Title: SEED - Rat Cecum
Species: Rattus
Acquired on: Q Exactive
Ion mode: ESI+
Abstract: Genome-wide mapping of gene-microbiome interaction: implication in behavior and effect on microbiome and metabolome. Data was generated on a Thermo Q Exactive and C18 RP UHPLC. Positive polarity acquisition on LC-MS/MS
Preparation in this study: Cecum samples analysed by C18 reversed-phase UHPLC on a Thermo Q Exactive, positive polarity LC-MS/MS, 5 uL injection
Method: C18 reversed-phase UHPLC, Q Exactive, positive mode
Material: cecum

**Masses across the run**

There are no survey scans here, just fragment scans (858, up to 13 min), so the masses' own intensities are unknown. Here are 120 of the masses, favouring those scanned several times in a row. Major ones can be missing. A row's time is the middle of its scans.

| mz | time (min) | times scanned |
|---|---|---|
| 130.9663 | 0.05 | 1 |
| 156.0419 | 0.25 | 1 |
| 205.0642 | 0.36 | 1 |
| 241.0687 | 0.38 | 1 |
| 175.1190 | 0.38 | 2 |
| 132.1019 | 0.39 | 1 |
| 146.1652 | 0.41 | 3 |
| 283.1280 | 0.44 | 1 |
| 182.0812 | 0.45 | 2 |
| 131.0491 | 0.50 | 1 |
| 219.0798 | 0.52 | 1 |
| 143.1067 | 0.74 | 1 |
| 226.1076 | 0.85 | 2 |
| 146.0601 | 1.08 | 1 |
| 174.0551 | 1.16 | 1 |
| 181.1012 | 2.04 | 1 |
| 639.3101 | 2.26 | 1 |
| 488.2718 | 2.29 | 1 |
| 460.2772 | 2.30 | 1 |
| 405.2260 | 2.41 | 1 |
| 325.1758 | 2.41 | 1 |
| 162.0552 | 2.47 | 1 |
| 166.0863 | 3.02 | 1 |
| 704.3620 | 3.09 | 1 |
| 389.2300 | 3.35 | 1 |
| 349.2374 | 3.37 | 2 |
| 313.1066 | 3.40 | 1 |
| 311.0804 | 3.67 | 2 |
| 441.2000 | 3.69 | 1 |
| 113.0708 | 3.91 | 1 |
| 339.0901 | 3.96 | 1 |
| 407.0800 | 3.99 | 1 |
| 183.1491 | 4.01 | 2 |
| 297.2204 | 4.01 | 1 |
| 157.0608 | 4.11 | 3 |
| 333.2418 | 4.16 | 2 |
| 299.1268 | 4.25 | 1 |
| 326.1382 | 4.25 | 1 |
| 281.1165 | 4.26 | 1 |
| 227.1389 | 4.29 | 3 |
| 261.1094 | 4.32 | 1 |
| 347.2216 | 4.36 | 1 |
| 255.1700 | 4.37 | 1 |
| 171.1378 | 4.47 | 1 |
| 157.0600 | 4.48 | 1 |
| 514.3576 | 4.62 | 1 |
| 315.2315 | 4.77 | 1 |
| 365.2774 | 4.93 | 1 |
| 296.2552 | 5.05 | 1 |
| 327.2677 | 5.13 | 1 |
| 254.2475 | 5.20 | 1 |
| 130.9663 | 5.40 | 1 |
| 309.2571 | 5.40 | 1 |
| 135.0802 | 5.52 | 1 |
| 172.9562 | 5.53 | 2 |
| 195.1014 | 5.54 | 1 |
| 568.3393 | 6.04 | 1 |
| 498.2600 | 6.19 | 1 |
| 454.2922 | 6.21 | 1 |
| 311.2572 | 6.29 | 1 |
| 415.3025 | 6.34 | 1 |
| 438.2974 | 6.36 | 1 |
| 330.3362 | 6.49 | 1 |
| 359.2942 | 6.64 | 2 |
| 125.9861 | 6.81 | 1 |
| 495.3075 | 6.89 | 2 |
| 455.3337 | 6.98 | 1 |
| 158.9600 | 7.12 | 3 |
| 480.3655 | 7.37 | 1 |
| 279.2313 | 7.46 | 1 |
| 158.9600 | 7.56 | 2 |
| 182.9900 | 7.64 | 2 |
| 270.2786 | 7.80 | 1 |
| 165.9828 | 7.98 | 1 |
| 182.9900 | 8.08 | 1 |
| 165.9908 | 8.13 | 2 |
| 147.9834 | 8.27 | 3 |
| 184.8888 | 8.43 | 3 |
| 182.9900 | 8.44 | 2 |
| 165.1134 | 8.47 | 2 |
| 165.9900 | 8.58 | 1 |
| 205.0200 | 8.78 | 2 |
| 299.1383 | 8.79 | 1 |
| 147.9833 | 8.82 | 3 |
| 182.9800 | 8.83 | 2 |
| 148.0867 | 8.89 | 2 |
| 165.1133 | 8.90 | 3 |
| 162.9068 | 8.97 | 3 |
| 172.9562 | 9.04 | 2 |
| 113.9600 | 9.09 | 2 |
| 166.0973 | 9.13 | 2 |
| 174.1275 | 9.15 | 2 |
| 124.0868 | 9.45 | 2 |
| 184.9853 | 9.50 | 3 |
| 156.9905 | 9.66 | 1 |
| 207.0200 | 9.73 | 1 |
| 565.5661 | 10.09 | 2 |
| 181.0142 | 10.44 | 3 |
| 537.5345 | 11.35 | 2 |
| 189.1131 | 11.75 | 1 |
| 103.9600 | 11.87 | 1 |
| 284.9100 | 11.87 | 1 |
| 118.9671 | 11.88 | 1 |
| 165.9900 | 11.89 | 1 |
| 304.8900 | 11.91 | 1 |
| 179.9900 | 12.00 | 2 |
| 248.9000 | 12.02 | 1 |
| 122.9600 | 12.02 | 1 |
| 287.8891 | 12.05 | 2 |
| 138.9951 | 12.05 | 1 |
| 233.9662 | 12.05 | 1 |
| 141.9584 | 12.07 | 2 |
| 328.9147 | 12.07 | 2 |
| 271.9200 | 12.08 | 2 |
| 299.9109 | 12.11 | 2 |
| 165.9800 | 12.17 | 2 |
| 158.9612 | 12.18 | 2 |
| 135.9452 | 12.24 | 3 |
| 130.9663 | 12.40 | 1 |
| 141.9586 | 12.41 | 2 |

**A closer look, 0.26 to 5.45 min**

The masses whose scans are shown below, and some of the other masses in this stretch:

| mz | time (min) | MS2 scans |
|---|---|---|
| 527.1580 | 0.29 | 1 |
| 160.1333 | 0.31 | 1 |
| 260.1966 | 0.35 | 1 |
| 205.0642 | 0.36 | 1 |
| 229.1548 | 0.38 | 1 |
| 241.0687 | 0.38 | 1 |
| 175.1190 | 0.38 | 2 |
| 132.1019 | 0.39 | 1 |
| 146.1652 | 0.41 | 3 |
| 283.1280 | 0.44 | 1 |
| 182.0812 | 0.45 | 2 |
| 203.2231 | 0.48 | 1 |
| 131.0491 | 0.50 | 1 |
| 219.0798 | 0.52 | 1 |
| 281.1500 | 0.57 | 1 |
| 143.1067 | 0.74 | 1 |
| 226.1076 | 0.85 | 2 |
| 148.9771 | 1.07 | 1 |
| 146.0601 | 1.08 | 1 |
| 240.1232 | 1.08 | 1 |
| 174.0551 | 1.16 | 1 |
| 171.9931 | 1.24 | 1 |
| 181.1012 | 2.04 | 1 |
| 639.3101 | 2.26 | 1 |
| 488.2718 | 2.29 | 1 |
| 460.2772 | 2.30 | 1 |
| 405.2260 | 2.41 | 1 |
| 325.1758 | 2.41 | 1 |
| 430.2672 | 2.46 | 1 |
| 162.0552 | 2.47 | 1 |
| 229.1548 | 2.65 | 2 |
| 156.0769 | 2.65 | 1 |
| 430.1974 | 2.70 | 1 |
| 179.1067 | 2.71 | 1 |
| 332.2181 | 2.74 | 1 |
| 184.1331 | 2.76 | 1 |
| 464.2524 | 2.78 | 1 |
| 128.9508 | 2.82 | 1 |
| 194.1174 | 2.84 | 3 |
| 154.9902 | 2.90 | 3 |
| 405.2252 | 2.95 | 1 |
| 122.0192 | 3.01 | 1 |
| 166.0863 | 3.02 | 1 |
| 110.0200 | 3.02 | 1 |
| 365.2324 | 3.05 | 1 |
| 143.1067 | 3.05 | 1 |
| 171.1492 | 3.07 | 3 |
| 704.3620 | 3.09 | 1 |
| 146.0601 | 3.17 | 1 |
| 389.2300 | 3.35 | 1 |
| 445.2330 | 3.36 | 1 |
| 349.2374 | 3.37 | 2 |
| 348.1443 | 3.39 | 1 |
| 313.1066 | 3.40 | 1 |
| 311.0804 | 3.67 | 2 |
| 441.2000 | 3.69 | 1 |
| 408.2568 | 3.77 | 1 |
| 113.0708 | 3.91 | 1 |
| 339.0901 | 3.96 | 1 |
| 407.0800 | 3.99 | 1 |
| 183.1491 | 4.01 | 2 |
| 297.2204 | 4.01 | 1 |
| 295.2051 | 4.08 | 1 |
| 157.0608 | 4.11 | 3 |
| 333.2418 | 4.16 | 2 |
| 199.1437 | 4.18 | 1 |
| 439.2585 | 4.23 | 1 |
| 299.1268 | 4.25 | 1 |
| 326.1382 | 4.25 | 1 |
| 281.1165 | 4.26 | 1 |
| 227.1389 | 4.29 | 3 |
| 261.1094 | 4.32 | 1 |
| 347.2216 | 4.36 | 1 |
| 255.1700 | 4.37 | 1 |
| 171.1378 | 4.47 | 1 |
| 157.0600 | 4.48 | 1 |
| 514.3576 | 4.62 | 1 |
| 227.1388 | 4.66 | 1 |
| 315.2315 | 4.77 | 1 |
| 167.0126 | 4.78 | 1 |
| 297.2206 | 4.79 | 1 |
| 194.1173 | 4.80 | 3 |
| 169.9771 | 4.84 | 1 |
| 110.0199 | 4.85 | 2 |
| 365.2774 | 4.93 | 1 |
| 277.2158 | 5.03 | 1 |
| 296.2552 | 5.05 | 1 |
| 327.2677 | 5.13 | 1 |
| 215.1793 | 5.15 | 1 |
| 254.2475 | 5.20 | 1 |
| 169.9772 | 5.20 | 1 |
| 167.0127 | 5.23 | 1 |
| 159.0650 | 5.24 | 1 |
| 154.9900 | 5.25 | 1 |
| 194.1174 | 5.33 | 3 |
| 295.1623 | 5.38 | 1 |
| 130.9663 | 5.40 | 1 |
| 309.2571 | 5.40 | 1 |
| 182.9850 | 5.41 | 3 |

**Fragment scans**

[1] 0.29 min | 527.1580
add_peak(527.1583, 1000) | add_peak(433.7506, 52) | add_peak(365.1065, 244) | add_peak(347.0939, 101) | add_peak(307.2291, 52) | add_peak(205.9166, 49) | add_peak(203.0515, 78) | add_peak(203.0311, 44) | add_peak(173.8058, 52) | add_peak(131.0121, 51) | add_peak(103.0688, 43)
Likely formula C18H32O16 ([M+Na]+, ion C18H32NaO16+). Confidence 0.81.
Annotated peaks:
527.1583: C18H32NaO16+ precursor
347.0939: C12H20NaO10+

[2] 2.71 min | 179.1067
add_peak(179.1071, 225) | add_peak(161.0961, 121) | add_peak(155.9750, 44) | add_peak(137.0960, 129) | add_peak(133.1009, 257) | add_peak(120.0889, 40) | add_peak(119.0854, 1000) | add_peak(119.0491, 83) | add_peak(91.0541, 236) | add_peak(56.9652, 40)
Likely formula C11H14O2 ([M+H]+, ion C11H15O2+). Confidence 0.77.
Annotated peaks:
179.1071: C11H15O2+ precursor
161.0961: C11H13O+ (H2O lost)
137.0960: C9H13O+ (C2H2O lost)
133.1009: C10H13+ (CH2O2 lost)
119.0854: C9H11+ (C2H4O2 lost)
119.0491: C8H7O+ (C3H8O lost)
91.0541: C7H7+ (C4H8O2 lost)

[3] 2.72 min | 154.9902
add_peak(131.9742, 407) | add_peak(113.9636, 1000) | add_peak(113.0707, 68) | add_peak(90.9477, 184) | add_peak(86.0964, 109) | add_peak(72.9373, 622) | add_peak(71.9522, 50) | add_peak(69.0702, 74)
Reads as inorganic or metal-containing ion. Confidence 0.80.

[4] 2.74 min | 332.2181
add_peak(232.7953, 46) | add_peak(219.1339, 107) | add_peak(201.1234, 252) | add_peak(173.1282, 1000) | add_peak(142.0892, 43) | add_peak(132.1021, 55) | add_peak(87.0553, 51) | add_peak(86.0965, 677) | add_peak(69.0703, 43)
Likely formula C15H29N3O5 ([M+H]+, ion C15H30N3O5+). Confidence 0.98.
Structure candidates for C15H29N3O5 [M+H]+, most likely first:
Ser-Ile-Ile, CCC(C)C(NC(=O)C(NC(=O)C(N)CO)C(C)CC)C(=O)O 16%
Ser-Ile-Leu, CCC(C)C(NC(=O)C(N)CO)C(=O)NC(CC(C)C)C(=O)O 10%
Ser-Leu-Leu, CC(C)CC(NC(=O)C(CC(C)C)NC(=O)C(N)CO)C(=O)O 4%
Ser-Leu-Ile, CCC(C)C(NC(=O)C(CC(C)C)NC(=O)C(N)CO)C(=O)O 4%
other 66%
Annotated peaks:
219.1339: C9H19N2O4+
201.1234: C9H17N2O3+
173.1282: C8H17N2O2+
132.1021: C6H14NO2+
87.0553: C3H7N2O+
86.0965: C5H12N+
69.0703: C5H9+

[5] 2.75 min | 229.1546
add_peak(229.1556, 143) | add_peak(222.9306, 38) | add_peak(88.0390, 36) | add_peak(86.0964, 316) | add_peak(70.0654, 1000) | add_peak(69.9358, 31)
Tentatively Pro-ile, CCC(C)C(NC(=O)C1CCCN1)C(=O)O or a related isomer (C11H20N2O3, [M+H]+). Confidence 0.52. Likely class: Carboxylic acids and derivatives.
Structure candidates for C11H20N2O3 [M+H]+, most likely first:
Pro-ile, CCC(C)C(NC(=O)C1CCCN1)C(=O)O 35%
other 65%
Annotated peaks:
229.1556: C11H21N2O3+ precursor
86.0964: C5H12N+
70.0654: C4H8N+

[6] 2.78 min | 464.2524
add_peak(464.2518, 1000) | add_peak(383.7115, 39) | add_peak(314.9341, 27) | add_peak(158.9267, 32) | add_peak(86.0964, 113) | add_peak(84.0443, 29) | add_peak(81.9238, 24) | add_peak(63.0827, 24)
The ion is C25H35N3NaO4+. This ion alone may not settle the call.

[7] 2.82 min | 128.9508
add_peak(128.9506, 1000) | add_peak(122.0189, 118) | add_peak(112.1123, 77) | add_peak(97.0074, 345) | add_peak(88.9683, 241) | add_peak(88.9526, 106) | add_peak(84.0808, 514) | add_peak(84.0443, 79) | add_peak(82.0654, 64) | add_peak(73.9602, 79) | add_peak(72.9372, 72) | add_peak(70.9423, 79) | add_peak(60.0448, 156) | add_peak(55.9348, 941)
Reads as inorganic or metal-containing ion. Confidence 0.80.

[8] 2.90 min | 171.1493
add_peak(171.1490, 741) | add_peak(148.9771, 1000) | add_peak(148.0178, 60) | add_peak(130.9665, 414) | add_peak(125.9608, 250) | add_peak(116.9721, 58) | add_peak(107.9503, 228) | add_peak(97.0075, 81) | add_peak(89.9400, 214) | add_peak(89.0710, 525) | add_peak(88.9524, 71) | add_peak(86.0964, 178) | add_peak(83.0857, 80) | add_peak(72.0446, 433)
Tentative composition C9H19N2O+. Some main peaks are unassigned, so the spectrum may be mixed.

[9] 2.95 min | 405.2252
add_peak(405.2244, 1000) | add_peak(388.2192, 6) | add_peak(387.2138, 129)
Likely formula C21H34O6 ([M+Na]+, ion C21H34NaO6+). This scan alone may not settle the call. Confidence 0.90.
Structure candidates for C21H34O6 [M+Na]+, most likely first:
Sarcostin, CC(O)C1(O)CCC2(O)C3(O)CC=C4CC(O)CCC4(C)C3CC(O)C12C 14%
CC(O)C1(O)CCC2(O)C3CC=C4CC(O)CCC4(C)C3C(O)C2(O)C1C 3%
other 83%
Annotated peaks:
405.2244: C21H34NaO6+ precursor
387.2138: C21H32NaO5+ (H2O lost)

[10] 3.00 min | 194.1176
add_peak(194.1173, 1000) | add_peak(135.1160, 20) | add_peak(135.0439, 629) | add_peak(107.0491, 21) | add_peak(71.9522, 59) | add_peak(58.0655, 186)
Tentatively (4-carboxyphenyl)methyl-trimethylazanium, C[N+](C)(C)Cc1ccc(C(=O)O)cc1 (C11H16NO2, [M]+). Confidence 0.57.
Structure candidates for C11H16NO2 [M]+, most likely first:
(4-carboxyphenyl)methyl-trimethylazanium, C[N+](C)(C)Cc1ccc(C(=O)O)cc1 57%
(3-carboxyphenyl)methyl-trimethylazanium, C[N+](C)(C)Cc1cccc(C(=O)O)c1 6%
other 37%
Annotated peaks:
194.1173: C11H16NO2+ precursor
135.0439: C8H7O2+ (C3H9N lost)
58.0655: C3H8N+

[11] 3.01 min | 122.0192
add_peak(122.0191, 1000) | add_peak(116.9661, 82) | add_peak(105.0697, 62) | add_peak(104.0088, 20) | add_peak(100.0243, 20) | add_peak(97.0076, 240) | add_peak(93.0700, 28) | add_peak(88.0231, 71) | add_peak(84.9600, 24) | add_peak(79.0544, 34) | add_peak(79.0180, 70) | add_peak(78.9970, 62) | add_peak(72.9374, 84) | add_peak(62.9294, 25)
Formula: undetermined. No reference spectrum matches.

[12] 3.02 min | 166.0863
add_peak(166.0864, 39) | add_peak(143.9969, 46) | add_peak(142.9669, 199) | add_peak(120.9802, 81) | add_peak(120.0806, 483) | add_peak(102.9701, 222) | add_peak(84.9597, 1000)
The ion is C9H12NO2+. Some main peaks are unassigned, so the spectrum may be mixed.

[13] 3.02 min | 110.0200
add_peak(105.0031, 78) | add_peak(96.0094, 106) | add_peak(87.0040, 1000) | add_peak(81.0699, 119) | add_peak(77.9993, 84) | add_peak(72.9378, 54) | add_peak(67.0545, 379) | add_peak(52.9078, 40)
Reads as inorganic or metal-containing ion. This scan alone may not settle the call. Confidence 0.90.

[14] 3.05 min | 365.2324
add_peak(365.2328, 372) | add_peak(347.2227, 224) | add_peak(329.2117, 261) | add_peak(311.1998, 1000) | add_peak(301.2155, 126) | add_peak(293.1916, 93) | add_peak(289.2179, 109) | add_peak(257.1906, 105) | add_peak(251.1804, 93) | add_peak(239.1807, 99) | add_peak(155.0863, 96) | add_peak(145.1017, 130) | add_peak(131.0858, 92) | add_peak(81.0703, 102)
Likely formula C21H32O5 ([M+H]+, ion C21H33O5+). Confidence 0.82.
Structure candidates for C21H32O5 [M+H]+, most likely first:
3a,11b,21-Trihydroxy-20-oxo-5b-pregnan-18-al, CC12CCC(O)CC1CCC1C2C(O)CC2(C=O)C(C(=O)CO)CCC12 27%
Tetrahydrocortisone, CC12CCC(O)CC1CCC1C2C(=O)CC2(C)C1CCC2(O)C(=O)CO 16%
Tetrahydroaldosterone, CC12CCC(O)CC1CCC1C2C2CC3(C(O)O2)C(C(=O)CO)CCC13 5%
other 52%
Annotated peaks:
365.2328: C21H33O5+ precursor
347.2227: C21H31O4+ (H2O lost)
329.2117: C21H29O3+ (2 H2O lost)
311.1998: C21H27O2+ (3 H2O lost)
301.2155: C20H29O2+ (CH2O2 + H2O lost)
257.1906: C18H25O+
155.0863: C12H11+
145.1017: C11H13+
131.0858: C10H11+
81.0703: C6H9+

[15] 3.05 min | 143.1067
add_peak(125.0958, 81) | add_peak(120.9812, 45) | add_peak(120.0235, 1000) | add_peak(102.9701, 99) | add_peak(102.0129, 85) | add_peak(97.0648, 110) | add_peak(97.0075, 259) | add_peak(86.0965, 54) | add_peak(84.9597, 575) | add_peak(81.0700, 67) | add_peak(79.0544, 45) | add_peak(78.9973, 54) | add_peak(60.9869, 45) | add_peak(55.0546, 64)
Tentative composition C8H15O2+. Some main peaks are unassigned, so the spectrum may be mixed.

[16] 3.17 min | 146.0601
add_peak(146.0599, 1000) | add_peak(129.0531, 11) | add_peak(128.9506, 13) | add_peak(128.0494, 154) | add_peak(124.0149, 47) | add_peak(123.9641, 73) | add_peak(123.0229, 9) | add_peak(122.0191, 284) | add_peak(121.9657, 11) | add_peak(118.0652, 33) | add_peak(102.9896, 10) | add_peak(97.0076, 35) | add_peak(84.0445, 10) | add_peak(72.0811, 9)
The ion is C9H8NO+.

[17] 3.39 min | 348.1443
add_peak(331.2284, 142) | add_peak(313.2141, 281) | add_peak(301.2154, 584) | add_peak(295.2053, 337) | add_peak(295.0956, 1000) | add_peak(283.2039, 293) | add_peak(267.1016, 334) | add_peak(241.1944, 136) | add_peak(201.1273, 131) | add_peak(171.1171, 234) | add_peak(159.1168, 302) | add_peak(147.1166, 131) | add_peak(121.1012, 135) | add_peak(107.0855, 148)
Likely formula C18H18O6 ([M+NH4]+, ion C18H22NO6+). This scan alone may not settle the call. Confidence 0.83.
Structure candidates for C18H18O6 [M+NH4]+, most likely first:
O=C(O)CCc1ccc(O)c(-c2cc(CCC(=O)O)ccc2O)c1 17%
2,2-bis(3-hydroxyphenyl)hexanedioic acid, O=C(O)CCCC(C(=O)O)(c1cccc(O)c1)c1cccc(O)c1 4%
other 79%
Annotated peaks:
295.0956: C18H15O4+ (2 H2O + NH3 lost)
267.1016: C17H15O3+
201.1273: C14H17O+
171.1171: C13H15+
159.1168: C12H15+
147.1166: C11H15+
121.1012: C9H13+
107.0855: C8H11+

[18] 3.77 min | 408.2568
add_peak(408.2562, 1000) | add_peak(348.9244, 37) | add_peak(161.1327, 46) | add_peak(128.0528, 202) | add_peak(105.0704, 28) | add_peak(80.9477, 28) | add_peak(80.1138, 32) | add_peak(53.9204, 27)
By mass alone: 161.1327 C12H17+, 105.0704 C8H9+. Tentative formulas, best first: C23H38NO3S+ 0.40. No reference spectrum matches.

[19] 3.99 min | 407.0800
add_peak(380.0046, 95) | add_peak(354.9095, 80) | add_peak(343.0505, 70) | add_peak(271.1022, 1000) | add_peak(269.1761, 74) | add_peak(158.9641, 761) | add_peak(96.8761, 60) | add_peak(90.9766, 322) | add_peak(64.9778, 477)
Reads as inorganic or metal-containing ion. Confidence 0.80.

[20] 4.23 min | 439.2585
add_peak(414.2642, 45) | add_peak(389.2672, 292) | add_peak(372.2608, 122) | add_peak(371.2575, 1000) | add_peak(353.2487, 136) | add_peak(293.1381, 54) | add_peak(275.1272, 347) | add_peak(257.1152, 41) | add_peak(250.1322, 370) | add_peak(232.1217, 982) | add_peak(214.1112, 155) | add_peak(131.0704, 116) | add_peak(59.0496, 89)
By mass alone: 131.0704 C6H11O3+, 59.0496 C3H7O+. Formula: undetermined. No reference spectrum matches.

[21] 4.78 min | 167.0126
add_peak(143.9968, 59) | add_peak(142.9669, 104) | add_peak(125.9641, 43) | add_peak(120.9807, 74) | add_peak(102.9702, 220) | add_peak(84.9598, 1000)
Reads as inorganic or metal-containing ion. Confidence 0.80.

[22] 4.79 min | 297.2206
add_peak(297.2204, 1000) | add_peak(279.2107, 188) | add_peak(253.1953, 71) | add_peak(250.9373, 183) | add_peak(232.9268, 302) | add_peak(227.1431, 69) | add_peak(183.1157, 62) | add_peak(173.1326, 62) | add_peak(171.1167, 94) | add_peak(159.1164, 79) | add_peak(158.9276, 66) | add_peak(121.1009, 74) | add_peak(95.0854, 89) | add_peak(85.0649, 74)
The ion is C21H29O+. This scan alone may not settle the call. Confidence 0.94.
Annotated peaks:
297.2204: C21H29O+ precursor
279.2107: C21H27+ (H2O lost)
253.1953: C19H25+ (C2H4O lost)
227.1431: C16H19O+ (C5H10 lost)
173.1326: C13H17+
171.1167: C13H15+
159.1164: C12H15+
121.1009: C9H13+
95.0854: C7H11+
85.0649: C5H9O+

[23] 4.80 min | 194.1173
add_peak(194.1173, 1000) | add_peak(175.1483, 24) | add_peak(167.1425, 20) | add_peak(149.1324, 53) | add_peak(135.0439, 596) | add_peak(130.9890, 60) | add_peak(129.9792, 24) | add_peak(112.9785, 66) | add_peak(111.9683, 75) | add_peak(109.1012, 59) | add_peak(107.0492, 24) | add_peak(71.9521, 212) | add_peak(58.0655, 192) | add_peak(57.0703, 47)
Likely formula C11H16NO2 ([M]+, ion C11H16NO2+). Confidence 0.80.
Structure candidates for C11H16NO2 [M]+, most likely first:
(4-carboxyphenyl)methyl-trimethylazanium, C[N+](C)(C)Cc1ccc(C(=O)O)cc1 48%
(3-carboxyphenyl)methyl-trimethylazanium, C[N+](C)(C)Cc1cccc(C(=O)O)c1 3%
other 49%
Annotated peaks:
194.1173: C11H16NO2+ precursor
135.0439: C8H7O2+ (C3H9N lost)
109.1012: C8H13+ (C3H3NO2 lost)
107.0492: C7H7O+ (C4H9NO lost)
58.0655: C3H8N+
57.0703: C4H9+

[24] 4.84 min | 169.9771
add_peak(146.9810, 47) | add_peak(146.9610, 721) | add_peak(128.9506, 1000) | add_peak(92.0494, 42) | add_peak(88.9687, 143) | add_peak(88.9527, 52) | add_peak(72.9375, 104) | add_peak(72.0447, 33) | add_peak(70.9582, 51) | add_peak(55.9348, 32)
Reads as inorganic or metal-containing ion. Confidence 0.80.

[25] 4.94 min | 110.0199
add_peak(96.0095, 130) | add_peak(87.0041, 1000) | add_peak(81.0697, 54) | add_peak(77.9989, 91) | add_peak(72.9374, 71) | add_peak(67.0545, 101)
Reads as inorganic or metal-containing ion. This scan alone may not settle the call. Confidence 0.90.

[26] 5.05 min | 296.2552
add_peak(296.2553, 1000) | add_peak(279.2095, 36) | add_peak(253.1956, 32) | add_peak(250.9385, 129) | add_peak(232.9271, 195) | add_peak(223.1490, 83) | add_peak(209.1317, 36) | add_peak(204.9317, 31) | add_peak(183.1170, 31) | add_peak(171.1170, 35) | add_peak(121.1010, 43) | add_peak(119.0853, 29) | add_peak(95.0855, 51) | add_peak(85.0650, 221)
Tentative composition C16H35NNaO2+. This ion alone may not settle the call.

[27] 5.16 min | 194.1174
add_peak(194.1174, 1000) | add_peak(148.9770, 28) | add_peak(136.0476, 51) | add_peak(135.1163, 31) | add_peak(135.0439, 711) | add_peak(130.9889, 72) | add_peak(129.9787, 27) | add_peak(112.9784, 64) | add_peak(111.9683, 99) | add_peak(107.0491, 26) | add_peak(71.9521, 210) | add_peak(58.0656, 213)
Likely formula C11H16NO2 ([M]+, ion C11H16NO2+). Confidence 0.81.
Structure candidates for C11H16NO2 [M]+, most likely first:
(4-carboxyphenyl)methyl-trimethylazanium, C[N+](C)(C)Cc1ccc(C(=O)O)cc1 48%
(3-carboxyphenyl)methyl-trimethylazanium, C[N+](C)(C)Cc1cccc(C(=O)O)c1 3%
other 49%
Annotated peaks:
194.1174: C11H16NO2+ precursor
135.1163: C10H15+ (CHNO2 lost)
135.0439: C8H7O2+ (C3H9N lost)
58.0656: C3H8N+

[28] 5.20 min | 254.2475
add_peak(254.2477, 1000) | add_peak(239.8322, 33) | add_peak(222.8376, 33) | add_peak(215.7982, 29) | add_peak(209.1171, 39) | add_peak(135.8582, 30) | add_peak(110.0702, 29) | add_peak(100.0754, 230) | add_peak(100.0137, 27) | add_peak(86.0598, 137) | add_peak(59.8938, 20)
Tentative composition C16H32NO+. Confidence 0.84.
Annotated peaks:
254.2477: C16H32NO+ precursor
100.0754: C5H10NO+
86.0598: C4H8NO+

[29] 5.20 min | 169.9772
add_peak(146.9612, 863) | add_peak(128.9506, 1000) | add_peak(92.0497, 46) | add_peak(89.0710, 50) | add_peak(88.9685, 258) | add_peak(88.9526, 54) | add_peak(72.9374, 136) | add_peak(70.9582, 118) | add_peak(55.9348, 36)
Reads as inorganic or metal-containing ion. Confidence 0.80.

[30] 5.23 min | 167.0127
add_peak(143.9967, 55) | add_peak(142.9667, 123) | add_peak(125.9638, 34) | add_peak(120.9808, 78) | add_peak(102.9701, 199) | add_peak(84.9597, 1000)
Reads as inorganic or metal-containing ion. Confidence 0.80.

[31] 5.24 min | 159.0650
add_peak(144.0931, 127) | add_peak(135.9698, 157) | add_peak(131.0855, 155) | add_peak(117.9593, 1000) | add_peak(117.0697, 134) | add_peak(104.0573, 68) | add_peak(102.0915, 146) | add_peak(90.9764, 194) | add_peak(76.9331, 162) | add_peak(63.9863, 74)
Reads as inorganic or metal-containing ion. This scan alone may not settle the call. Confidence 0.78.

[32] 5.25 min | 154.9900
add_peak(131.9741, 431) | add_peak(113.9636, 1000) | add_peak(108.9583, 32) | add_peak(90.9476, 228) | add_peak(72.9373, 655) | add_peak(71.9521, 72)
Reads as inorganic or metal-containing ion. Confidence 0.80.

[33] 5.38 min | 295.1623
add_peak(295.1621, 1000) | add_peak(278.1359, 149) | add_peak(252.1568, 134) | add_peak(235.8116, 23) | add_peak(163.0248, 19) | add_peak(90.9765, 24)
Tentative composition C13H24N2NaO4+. Confidence 0.59.
Structure candidates for C13H24N2O4 [M+Na]+, most likely first:
NC(=O)NC(=O)CCCCCCCCCCC(=O)O (in silico) 14%
other 86%
Annotated peaks:
295.1621: C13H24N2NaO4+ precursor
278.1359: C13H21NNaO4+ (NH3 lost)
252.1568: C12H23NNaO3+ (HNCO lost)

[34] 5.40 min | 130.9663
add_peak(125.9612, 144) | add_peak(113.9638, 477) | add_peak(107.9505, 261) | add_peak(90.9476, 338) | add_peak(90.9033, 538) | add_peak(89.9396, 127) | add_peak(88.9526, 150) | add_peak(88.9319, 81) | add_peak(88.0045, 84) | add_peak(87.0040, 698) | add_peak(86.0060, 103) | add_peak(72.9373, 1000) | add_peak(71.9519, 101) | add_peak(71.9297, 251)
Reads as inorganic or metal-containing ion. Confidence 0.80.

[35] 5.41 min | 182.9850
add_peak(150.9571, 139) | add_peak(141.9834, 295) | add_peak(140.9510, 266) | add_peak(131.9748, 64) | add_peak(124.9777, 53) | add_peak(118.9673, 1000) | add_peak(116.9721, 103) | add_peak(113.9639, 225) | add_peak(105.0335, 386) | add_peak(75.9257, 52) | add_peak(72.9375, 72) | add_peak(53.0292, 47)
Reads as inorganic or metal-containing ion. Confidence 0.80.

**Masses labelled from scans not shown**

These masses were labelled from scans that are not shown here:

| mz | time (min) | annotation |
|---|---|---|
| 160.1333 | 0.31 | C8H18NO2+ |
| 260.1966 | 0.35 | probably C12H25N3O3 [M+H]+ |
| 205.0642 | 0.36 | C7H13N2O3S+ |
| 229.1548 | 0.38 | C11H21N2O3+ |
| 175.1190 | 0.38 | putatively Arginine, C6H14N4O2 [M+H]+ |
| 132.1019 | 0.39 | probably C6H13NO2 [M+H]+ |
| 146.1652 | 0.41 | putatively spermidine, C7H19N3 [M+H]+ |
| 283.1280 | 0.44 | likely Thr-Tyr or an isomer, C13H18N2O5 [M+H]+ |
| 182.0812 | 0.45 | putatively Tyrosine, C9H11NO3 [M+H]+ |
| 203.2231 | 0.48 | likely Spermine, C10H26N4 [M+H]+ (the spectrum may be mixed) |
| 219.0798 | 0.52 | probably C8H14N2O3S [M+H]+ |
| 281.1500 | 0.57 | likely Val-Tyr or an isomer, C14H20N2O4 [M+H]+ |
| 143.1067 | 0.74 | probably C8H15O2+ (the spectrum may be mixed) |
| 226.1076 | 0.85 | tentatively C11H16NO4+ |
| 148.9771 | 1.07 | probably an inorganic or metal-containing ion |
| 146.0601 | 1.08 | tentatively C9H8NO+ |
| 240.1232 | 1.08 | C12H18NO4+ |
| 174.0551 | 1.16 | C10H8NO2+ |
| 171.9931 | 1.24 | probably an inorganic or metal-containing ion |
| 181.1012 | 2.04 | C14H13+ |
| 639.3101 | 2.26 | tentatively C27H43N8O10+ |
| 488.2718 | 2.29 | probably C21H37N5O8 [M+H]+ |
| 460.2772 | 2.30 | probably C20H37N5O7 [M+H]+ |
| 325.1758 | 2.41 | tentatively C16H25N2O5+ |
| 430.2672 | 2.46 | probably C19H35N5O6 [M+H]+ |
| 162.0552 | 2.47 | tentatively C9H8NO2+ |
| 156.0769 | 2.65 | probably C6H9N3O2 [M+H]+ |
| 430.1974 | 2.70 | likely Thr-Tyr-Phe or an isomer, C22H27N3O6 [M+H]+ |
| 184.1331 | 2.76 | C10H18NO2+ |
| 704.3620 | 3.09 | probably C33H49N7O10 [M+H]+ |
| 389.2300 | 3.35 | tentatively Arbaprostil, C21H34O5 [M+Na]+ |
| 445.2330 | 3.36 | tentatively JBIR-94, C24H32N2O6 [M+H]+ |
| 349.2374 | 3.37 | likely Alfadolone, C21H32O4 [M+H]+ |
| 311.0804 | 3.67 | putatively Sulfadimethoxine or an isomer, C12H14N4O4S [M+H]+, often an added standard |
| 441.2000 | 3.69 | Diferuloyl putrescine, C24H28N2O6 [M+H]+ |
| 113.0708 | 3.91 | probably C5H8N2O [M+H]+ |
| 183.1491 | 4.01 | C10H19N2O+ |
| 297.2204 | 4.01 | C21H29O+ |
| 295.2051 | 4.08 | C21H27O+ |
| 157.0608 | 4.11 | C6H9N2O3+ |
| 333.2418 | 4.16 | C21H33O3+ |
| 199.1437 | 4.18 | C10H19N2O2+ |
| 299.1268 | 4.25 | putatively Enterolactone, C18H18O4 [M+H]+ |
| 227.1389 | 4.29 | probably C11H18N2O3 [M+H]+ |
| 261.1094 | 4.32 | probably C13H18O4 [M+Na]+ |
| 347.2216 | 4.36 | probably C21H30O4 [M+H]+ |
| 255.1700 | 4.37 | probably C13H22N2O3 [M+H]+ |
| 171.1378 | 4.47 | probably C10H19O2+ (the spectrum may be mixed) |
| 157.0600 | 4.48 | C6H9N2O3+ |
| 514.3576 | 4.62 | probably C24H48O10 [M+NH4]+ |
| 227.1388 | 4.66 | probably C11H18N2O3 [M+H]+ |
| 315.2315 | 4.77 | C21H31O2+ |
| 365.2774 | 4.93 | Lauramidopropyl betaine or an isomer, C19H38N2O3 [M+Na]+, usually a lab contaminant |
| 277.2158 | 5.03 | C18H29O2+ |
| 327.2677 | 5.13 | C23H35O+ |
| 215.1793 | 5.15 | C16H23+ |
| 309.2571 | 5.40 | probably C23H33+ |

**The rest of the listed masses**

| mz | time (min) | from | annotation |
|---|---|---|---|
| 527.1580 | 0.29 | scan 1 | probably C18H32O16 [M+Na]+ |
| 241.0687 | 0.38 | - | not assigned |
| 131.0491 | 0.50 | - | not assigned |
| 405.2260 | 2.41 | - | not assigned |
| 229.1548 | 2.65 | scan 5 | tentatively Pro-ile or an isomer, C11H20N2O3 [M+H]+ |
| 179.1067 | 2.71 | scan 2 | probably C11H14O2 [M+H]+ |
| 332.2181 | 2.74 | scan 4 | probably C15H29N3O5 [M+H]+ |
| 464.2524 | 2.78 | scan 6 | probably C25H35N3NaO4+ |
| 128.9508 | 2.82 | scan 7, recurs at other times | probably an inorganic or metal-containing ion (perhaps background, or a peak's tail) |
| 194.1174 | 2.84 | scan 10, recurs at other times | tentatively (4-carboxyphenyl)methyl-trimethylazanium, C11H16NO2 [M]+, usually a lab contaminant (perhaps background, or a peak's tail) |
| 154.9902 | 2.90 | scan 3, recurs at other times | probably an inorganic or metal-containing ion (perhaps background, or a peak's tail) |
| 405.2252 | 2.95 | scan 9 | probably C21H34O6 [M+Na]+ |
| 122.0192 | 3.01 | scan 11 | not assigned |
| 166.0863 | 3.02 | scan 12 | probably C9H12NO2+ (the spectrum may be mixed) |
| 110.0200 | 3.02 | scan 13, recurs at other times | probably an inorganic or metal-containing ion (perhaps background, or a peak's tail) |
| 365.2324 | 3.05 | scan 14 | probably C21H32O5 [M+H]+ |
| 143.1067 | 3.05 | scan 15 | tentatively C8H15O2+ (the spectrum may be mixed) |
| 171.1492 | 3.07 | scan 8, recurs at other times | tentatively C9H19N2O+ (the spectrum may be mixed) (perhaps background, or a peak's tail) |
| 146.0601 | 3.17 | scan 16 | probably C9H8NO+ |
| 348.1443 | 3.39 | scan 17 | probably C18H18O6 [M+NH4]+ |
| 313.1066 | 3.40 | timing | probably [M+H-H2O]+ of the molecule that gives 348.1443 (C18H18O6) |
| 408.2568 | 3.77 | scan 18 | not assigned |
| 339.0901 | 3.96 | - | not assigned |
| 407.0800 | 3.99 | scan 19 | probably an inorganic or metal-containing ion |
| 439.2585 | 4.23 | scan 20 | not assigned |
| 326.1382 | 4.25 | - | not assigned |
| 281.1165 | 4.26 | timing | probably [M+H-H2O]+ of the molecule that gives 299.1268 (putatively Enterolactone) |
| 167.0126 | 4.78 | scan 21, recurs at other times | probably an inorganic or metal-containing ion (perhaps background, or a peak's tail) |
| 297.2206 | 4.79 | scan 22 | probably C21H29O+ |
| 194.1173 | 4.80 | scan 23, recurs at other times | probably C11H16NO2 [M]+ (perhaps background, or a peak's tail) |
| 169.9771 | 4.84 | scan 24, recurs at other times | probably an inorganic or metal-containing ion (perhaps background, or a peak's tail) |
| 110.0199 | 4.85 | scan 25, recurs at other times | probably an inorganic or metal-containing ion (perhaps background, or a peak's tail) |
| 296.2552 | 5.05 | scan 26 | tentatively C16H35NNaO2+ |
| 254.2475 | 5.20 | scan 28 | tentatively C16H32NO+ |
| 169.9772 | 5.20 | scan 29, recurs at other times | probably an inorganic or metal-containing ion (perhaps background, or a peak's tail) |
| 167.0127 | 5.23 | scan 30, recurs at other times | probably an inorganic or metal-containing ion (perhaps background, or a peak's tail) |
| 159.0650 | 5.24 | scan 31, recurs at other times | probably an inorganic or metal-containing ion (perhaps background, or a peak's tail) |
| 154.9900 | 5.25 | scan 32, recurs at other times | probably an inorganic or metal-containing ion (perhaps background, or a peak's tail) |
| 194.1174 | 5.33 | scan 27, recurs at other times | probably C11H16NO2 [M]+ (perhaps background, or a peak's tail) |
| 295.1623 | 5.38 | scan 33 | tentatively C13H24N2NaO4+ |
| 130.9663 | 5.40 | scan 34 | probably an inorganic or metal-containing ion |
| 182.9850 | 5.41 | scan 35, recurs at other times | probably an inorganic or metal-containing ion (perhaps background, or a peak's tail) |

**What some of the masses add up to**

- At 3.39 min, 2 masses probably come from one molecule, C18H18O6: 348.1443 [M+NH4]+ and 313.1066 [M+H-H2O]+.
- At 4.25 min, 2 masses probably come from one molecule, putatively Enterolactone (C18H18O4): 299.1268 [M+H]+ and 281.1165 [M+H-H2O]+.